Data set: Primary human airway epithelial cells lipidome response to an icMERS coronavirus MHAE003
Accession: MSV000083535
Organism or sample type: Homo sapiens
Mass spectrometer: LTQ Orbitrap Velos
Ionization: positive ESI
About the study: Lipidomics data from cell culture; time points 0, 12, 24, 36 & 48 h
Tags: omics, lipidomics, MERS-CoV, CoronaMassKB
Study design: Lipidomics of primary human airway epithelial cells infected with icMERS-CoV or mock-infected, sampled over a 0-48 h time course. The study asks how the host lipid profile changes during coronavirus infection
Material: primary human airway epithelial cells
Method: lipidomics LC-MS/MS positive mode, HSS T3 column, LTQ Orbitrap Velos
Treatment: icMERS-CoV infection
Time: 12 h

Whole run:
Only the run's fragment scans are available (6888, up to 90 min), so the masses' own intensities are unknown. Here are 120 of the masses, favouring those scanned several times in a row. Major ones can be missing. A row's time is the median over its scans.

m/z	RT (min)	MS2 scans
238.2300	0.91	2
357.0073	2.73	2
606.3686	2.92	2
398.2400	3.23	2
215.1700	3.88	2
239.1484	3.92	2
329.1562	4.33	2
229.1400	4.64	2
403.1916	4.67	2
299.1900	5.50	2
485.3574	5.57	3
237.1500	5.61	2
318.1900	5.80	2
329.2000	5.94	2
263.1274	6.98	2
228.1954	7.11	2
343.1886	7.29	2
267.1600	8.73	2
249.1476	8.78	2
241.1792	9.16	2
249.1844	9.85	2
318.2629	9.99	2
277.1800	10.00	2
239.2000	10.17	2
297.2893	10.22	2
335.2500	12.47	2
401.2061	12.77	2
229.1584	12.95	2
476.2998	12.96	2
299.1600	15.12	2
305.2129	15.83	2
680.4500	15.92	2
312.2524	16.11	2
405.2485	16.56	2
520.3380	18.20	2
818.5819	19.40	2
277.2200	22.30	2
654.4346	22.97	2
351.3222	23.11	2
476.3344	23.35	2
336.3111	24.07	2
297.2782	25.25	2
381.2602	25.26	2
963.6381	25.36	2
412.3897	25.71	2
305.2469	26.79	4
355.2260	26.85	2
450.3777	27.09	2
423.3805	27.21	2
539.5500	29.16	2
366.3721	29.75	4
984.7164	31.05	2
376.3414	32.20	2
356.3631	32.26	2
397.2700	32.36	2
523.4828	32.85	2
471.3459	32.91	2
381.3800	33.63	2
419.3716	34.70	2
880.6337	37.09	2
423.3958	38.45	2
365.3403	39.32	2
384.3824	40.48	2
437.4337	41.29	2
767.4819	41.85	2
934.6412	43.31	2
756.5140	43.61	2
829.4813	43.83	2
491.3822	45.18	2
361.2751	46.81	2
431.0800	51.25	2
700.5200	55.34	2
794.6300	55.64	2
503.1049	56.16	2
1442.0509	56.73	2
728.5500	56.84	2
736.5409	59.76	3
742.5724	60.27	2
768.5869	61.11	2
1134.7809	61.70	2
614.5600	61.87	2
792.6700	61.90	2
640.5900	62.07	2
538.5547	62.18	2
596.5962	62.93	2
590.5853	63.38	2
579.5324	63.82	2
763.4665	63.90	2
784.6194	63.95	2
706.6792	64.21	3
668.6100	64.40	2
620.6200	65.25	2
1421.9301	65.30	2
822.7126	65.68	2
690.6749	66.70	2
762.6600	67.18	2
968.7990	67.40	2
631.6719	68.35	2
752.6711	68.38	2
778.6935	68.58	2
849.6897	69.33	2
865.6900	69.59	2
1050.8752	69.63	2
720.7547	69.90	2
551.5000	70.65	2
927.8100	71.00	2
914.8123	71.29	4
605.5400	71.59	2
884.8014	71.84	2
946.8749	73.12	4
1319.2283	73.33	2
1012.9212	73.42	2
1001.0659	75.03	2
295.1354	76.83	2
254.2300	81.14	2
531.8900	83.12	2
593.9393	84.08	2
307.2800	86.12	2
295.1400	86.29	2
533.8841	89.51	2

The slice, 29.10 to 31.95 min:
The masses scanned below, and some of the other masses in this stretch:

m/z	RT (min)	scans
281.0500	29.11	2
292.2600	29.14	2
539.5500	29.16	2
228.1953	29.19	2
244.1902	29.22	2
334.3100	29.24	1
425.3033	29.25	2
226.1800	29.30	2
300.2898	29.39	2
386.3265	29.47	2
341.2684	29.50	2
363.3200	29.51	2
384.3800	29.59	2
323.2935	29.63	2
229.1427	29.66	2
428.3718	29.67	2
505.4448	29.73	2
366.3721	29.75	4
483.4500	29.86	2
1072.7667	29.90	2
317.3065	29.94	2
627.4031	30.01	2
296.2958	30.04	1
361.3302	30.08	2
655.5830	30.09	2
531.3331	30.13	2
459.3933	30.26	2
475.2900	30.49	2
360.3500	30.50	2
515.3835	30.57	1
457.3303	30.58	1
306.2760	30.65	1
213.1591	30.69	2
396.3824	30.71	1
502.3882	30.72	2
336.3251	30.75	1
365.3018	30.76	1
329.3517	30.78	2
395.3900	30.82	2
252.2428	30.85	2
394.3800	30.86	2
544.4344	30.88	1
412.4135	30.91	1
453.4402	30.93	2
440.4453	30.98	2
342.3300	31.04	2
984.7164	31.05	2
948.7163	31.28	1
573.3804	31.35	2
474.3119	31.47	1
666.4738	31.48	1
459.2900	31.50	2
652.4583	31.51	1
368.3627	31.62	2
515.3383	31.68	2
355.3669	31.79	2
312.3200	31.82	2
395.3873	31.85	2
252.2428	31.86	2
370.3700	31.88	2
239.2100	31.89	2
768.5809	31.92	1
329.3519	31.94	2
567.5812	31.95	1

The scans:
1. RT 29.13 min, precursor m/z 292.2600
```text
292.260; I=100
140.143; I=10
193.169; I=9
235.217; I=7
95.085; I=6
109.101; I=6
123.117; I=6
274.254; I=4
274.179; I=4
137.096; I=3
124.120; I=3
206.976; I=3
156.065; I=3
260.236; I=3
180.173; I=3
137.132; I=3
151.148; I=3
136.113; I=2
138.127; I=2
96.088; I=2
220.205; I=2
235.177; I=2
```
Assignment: By mass alone: 140.143 C9H18N+.

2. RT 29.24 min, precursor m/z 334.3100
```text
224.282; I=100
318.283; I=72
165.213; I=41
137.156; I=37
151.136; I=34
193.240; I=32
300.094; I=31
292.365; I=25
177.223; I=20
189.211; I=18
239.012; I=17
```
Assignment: Best ion formula, uncertain: C22H40NO+. This scan alone may not settle the call. Much of the strong signal is not assigned to this ion.

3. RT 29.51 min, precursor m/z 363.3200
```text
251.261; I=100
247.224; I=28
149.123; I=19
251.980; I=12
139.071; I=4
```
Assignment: Formula candidates: C19H43N2O4+ 0.15.

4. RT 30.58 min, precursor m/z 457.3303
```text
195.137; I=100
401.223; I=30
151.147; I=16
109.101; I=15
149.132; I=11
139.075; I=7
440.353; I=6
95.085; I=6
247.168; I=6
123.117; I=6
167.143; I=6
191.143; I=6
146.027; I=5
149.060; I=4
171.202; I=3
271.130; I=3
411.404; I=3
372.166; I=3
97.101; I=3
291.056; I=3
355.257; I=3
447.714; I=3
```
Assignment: Best ion formula, uncertain: C29H45O4+. This scan alone may not settle the call.
Peaks: 247.168 C16H23O2+ | 195.137 C12H19O2+ | 191.143 C13H19O+ | 167.143 C11H19O+ | 151.147 C11H19+ | 149.132 C11H17+ | 149.060 C9H9O2+ | 139.075 C8H11O2+ | 123.117 C9H15+ | 109.101 C8H13+ | 95.085 C7H11+

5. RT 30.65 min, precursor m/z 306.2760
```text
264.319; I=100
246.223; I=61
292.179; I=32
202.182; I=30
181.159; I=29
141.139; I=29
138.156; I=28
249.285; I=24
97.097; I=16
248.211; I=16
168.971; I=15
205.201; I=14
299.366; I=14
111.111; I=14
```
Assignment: Best ion formula, uncertain: C18H37NNaO+. This ion alone may not settle the call. Much of the strong signal is not assigned to this ion.

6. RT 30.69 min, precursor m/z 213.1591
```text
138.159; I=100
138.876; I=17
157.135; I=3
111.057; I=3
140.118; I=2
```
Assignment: The ion is C11H21N2O2+. This scan alone may not settle the call. Much of the strong signal is not assigned to this ion.

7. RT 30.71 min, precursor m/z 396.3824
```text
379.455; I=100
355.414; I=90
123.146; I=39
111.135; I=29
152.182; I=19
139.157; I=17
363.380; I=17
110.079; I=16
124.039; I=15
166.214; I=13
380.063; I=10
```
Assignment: Best ion formula, uncertain: C25H50NO2+. This scan alone may not settle the call. Much of the strong signal is not assigned to this ion.

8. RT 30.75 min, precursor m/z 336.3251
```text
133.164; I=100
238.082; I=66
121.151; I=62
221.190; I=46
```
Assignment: Best ion formula, uncertain: C22H42NO+. This scan alone may not settle the call. Much of the strong signal is not assigned to this ion.

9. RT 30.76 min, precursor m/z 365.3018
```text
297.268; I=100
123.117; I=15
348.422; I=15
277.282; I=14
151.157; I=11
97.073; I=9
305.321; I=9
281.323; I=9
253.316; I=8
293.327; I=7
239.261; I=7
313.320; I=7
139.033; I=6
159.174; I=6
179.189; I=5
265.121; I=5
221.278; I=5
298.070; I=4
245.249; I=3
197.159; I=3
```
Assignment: Best ion formula, uncertain: C23H41O3+. This scan alone may not settle the call.

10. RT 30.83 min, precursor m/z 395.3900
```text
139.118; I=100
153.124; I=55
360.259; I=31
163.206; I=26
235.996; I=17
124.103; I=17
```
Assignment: The ion is C26H51O2+. This scan alone may not settle the call. Much of the strong signal is not assigned to this ion.

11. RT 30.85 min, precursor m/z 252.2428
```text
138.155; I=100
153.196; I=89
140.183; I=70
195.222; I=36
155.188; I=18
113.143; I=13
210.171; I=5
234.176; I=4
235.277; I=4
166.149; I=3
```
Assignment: The ion is C15H30N3+. This scan alone may not settle the call. Much of the strong signal is not assigned to this ion.

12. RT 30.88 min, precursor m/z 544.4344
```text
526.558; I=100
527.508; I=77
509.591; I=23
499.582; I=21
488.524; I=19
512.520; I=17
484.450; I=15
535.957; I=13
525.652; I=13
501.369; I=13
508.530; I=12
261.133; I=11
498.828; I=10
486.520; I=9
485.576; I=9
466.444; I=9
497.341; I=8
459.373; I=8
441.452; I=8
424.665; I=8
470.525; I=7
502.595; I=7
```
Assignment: Best ion formula, uncertain: C34H58NO4+.

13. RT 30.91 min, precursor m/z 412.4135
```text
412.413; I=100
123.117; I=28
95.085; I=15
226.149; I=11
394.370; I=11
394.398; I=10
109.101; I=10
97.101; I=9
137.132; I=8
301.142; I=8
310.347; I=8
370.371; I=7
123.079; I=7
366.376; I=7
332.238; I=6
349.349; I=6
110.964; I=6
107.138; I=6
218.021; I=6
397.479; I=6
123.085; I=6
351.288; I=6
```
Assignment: Best ion formula, uncertain: C26H54NO2+.

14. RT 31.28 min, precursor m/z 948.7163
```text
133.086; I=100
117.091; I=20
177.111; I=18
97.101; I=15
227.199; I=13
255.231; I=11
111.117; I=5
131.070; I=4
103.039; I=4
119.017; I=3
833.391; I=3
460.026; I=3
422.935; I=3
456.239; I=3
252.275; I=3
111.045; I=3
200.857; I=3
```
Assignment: [M+NH4]+ of C48H98O16; a weak lead is CCCCCCCCCCCCCCCCCCOCCOCCOCCOCCOCCOCCOCCOCCOCCOCCOCCOCCOCCOCCOCCO or something close to it.
Peaks: 255.231 C16H31O2+ | 227.199 C14H27O2+ | 177.111 C8H17O4+ | 133.086 C6H13O3+ | 131.070 C6H11O3+ | 117.091 C6H13O2+ | 111.117 C8H15+ | 97.101 C7H13+

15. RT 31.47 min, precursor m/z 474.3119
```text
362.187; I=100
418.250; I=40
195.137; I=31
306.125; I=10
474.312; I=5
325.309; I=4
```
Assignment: Precursor loses C4H8 to 418.250. Formula candidates: C28H45NO3P+ 0.13.

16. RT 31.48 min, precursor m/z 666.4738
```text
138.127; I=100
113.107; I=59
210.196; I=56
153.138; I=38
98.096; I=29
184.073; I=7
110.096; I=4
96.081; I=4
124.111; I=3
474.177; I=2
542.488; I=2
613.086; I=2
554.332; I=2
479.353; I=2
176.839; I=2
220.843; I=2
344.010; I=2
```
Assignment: By mass alone: 153.138 C9H17N2+, 138.127 C9H16N+, 113.107 C6H13N2+, 98.096 C6H12N+.

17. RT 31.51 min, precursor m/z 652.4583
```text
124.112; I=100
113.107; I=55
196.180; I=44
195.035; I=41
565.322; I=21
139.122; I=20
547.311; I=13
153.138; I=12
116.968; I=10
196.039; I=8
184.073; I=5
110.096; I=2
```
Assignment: By mass alone: 153.138 C9H17N2+, 139.122 C8H15N2+, 124.112 C8H14N+, 113.107 C6H13N2+.

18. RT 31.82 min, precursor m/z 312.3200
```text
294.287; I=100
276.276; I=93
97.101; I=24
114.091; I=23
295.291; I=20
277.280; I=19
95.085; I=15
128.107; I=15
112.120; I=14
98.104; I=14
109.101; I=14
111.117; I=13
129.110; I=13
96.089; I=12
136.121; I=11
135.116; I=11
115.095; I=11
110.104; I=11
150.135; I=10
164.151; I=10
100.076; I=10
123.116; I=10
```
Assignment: By mass alone: 111.117 C8H15+, 109.101 C8H13+, 97.101 C7H13+, 95.085 C7H11+.

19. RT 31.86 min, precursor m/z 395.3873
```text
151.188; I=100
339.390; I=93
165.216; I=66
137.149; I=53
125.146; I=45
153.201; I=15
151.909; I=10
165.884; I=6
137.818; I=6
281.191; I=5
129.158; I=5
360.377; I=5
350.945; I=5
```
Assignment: The ion is C26H51O2+. This scan alone may not settle the call. Much of the strong signal is not assigned to this ion.

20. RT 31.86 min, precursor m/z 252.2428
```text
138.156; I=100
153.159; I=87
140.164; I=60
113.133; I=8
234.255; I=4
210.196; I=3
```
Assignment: The ion is C15H30N3+. This scan alone may not settle the call. Much of the strong signal is not assigned to this ion.

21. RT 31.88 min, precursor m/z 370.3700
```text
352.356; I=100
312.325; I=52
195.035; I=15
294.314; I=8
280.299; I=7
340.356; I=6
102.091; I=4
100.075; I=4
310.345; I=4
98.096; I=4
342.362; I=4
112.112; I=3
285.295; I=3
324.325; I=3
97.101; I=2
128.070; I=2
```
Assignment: C23H48NO2+; most likely C23H47NO2 as [M+H]+. No structure assigned.
Peaks: 352.356 C23H46NO+ (loss of H2O) | 340.356 C22H46NO+ (loss of CH2O) | 312.325 C20H42NO+ (loss of C3H6O) | 294.314 C20H40N+ (loss of C3H8O2) | 280.299 C19H38N+ (loss of C4H10O2) | 102.091 C5H12NO+ | 100.075 C5H10NO+

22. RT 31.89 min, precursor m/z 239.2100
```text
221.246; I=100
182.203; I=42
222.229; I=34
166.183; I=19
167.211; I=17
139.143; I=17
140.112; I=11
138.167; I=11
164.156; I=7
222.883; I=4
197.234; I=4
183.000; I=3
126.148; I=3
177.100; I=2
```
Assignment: The ion is C14H27N2O+. This scan alone may not settle the call. Much of the strong signal is not assigned to this ion.

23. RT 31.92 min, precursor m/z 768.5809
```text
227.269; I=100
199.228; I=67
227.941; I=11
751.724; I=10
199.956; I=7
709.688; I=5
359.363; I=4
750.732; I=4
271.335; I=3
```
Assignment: Best ion formula, uncertain: C40H82NO12+. This scan alone may not settle the call. Much of the strong signal is not assigned to this ion.

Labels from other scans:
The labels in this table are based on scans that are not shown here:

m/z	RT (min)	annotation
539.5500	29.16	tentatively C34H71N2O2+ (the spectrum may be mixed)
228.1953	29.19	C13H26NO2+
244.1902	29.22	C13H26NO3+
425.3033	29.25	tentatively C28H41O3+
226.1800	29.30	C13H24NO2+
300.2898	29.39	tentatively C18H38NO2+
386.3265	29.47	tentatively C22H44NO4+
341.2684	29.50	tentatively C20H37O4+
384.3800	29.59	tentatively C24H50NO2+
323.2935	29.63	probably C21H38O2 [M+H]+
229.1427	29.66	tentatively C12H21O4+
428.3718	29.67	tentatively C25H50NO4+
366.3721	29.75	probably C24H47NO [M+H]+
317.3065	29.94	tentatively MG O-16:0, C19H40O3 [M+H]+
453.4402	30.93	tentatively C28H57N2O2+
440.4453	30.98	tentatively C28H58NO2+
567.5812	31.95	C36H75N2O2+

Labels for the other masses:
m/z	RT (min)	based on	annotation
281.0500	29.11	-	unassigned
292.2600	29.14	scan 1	unassigned
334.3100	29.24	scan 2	tentatively C22H40NO+ (the spectrum may be mixed)
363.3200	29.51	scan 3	unassigned
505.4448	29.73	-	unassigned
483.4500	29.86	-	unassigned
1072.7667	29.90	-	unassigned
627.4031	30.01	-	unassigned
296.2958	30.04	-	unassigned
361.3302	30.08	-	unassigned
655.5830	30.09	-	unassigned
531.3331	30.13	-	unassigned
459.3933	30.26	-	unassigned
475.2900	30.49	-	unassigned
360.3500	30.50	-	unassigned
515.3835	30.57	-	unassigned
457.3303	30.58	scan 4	tentatively C29H45O4+
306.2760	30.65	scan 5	tentatively C18H37NNaO+ (the spectrum may be mixed)
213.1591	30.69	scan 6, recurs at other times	probably C11H21N2O2+ (the spectrum may be mixed) (perhaps background, or a peak's tail)
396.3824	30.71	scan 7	tentatively C25H50NO2+ (the spectrum may be mixed)
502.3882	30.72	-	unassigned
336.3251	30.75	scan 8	tentatively C22H42NO+ (the spectrum may be mixed)
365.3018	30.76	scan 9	tentatively C23H41O3+
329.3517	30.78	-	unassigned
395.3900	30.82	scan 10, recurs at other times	probably C26H51O2+ (the spectrum may be mixed) (perhaps background, or a peak's tail)
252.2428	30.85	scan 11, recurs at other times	probably C15H30N3+ (the spectrum may be mixed) (perhaps background, or a peak's tail)
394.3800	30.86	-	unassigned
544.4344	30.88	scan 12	tentatively C34H58NO4+
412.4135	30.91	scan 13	tentatively C26H54NO2+
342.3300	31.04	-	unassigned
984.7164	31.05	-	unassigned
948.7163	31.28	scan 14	tentatively CCCCCCCCCCCCCCCCCCOCCOCCOCCOCCOCCOCCOCCOCCOCCOCCOCCOCCOCCOCCOCCO or an isomer, C48H98O16 [M+NH4]+, usually a lab contaminant
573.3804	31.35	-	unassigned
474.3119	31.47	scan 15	unassigned
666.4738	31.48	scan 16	unassigned
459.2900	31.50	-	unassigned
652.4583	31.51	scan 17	unassigned
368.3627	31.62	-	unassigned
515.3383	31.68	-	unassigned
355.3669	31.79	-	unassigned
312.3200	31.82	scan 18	unassigned
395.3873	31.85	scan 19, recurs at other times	probably C26H51O2+ (the spectrum may be mixed) (perhaps background, or a peak's tail)
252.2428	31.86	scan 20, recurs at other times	probably C15H30N3+ (the spectrum may be mixed) (perhaps background, or a peak's tail)
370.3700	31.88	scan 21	probably C23H47NO2 [M+H]+
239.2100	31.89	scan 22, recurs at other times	probably C14H27N2O+ (the spectrum may be mixed) (perhaps background, or a peak's tail)
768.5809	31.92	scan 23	tentatively C40H82NO12+ (the spectrum may be mixed)
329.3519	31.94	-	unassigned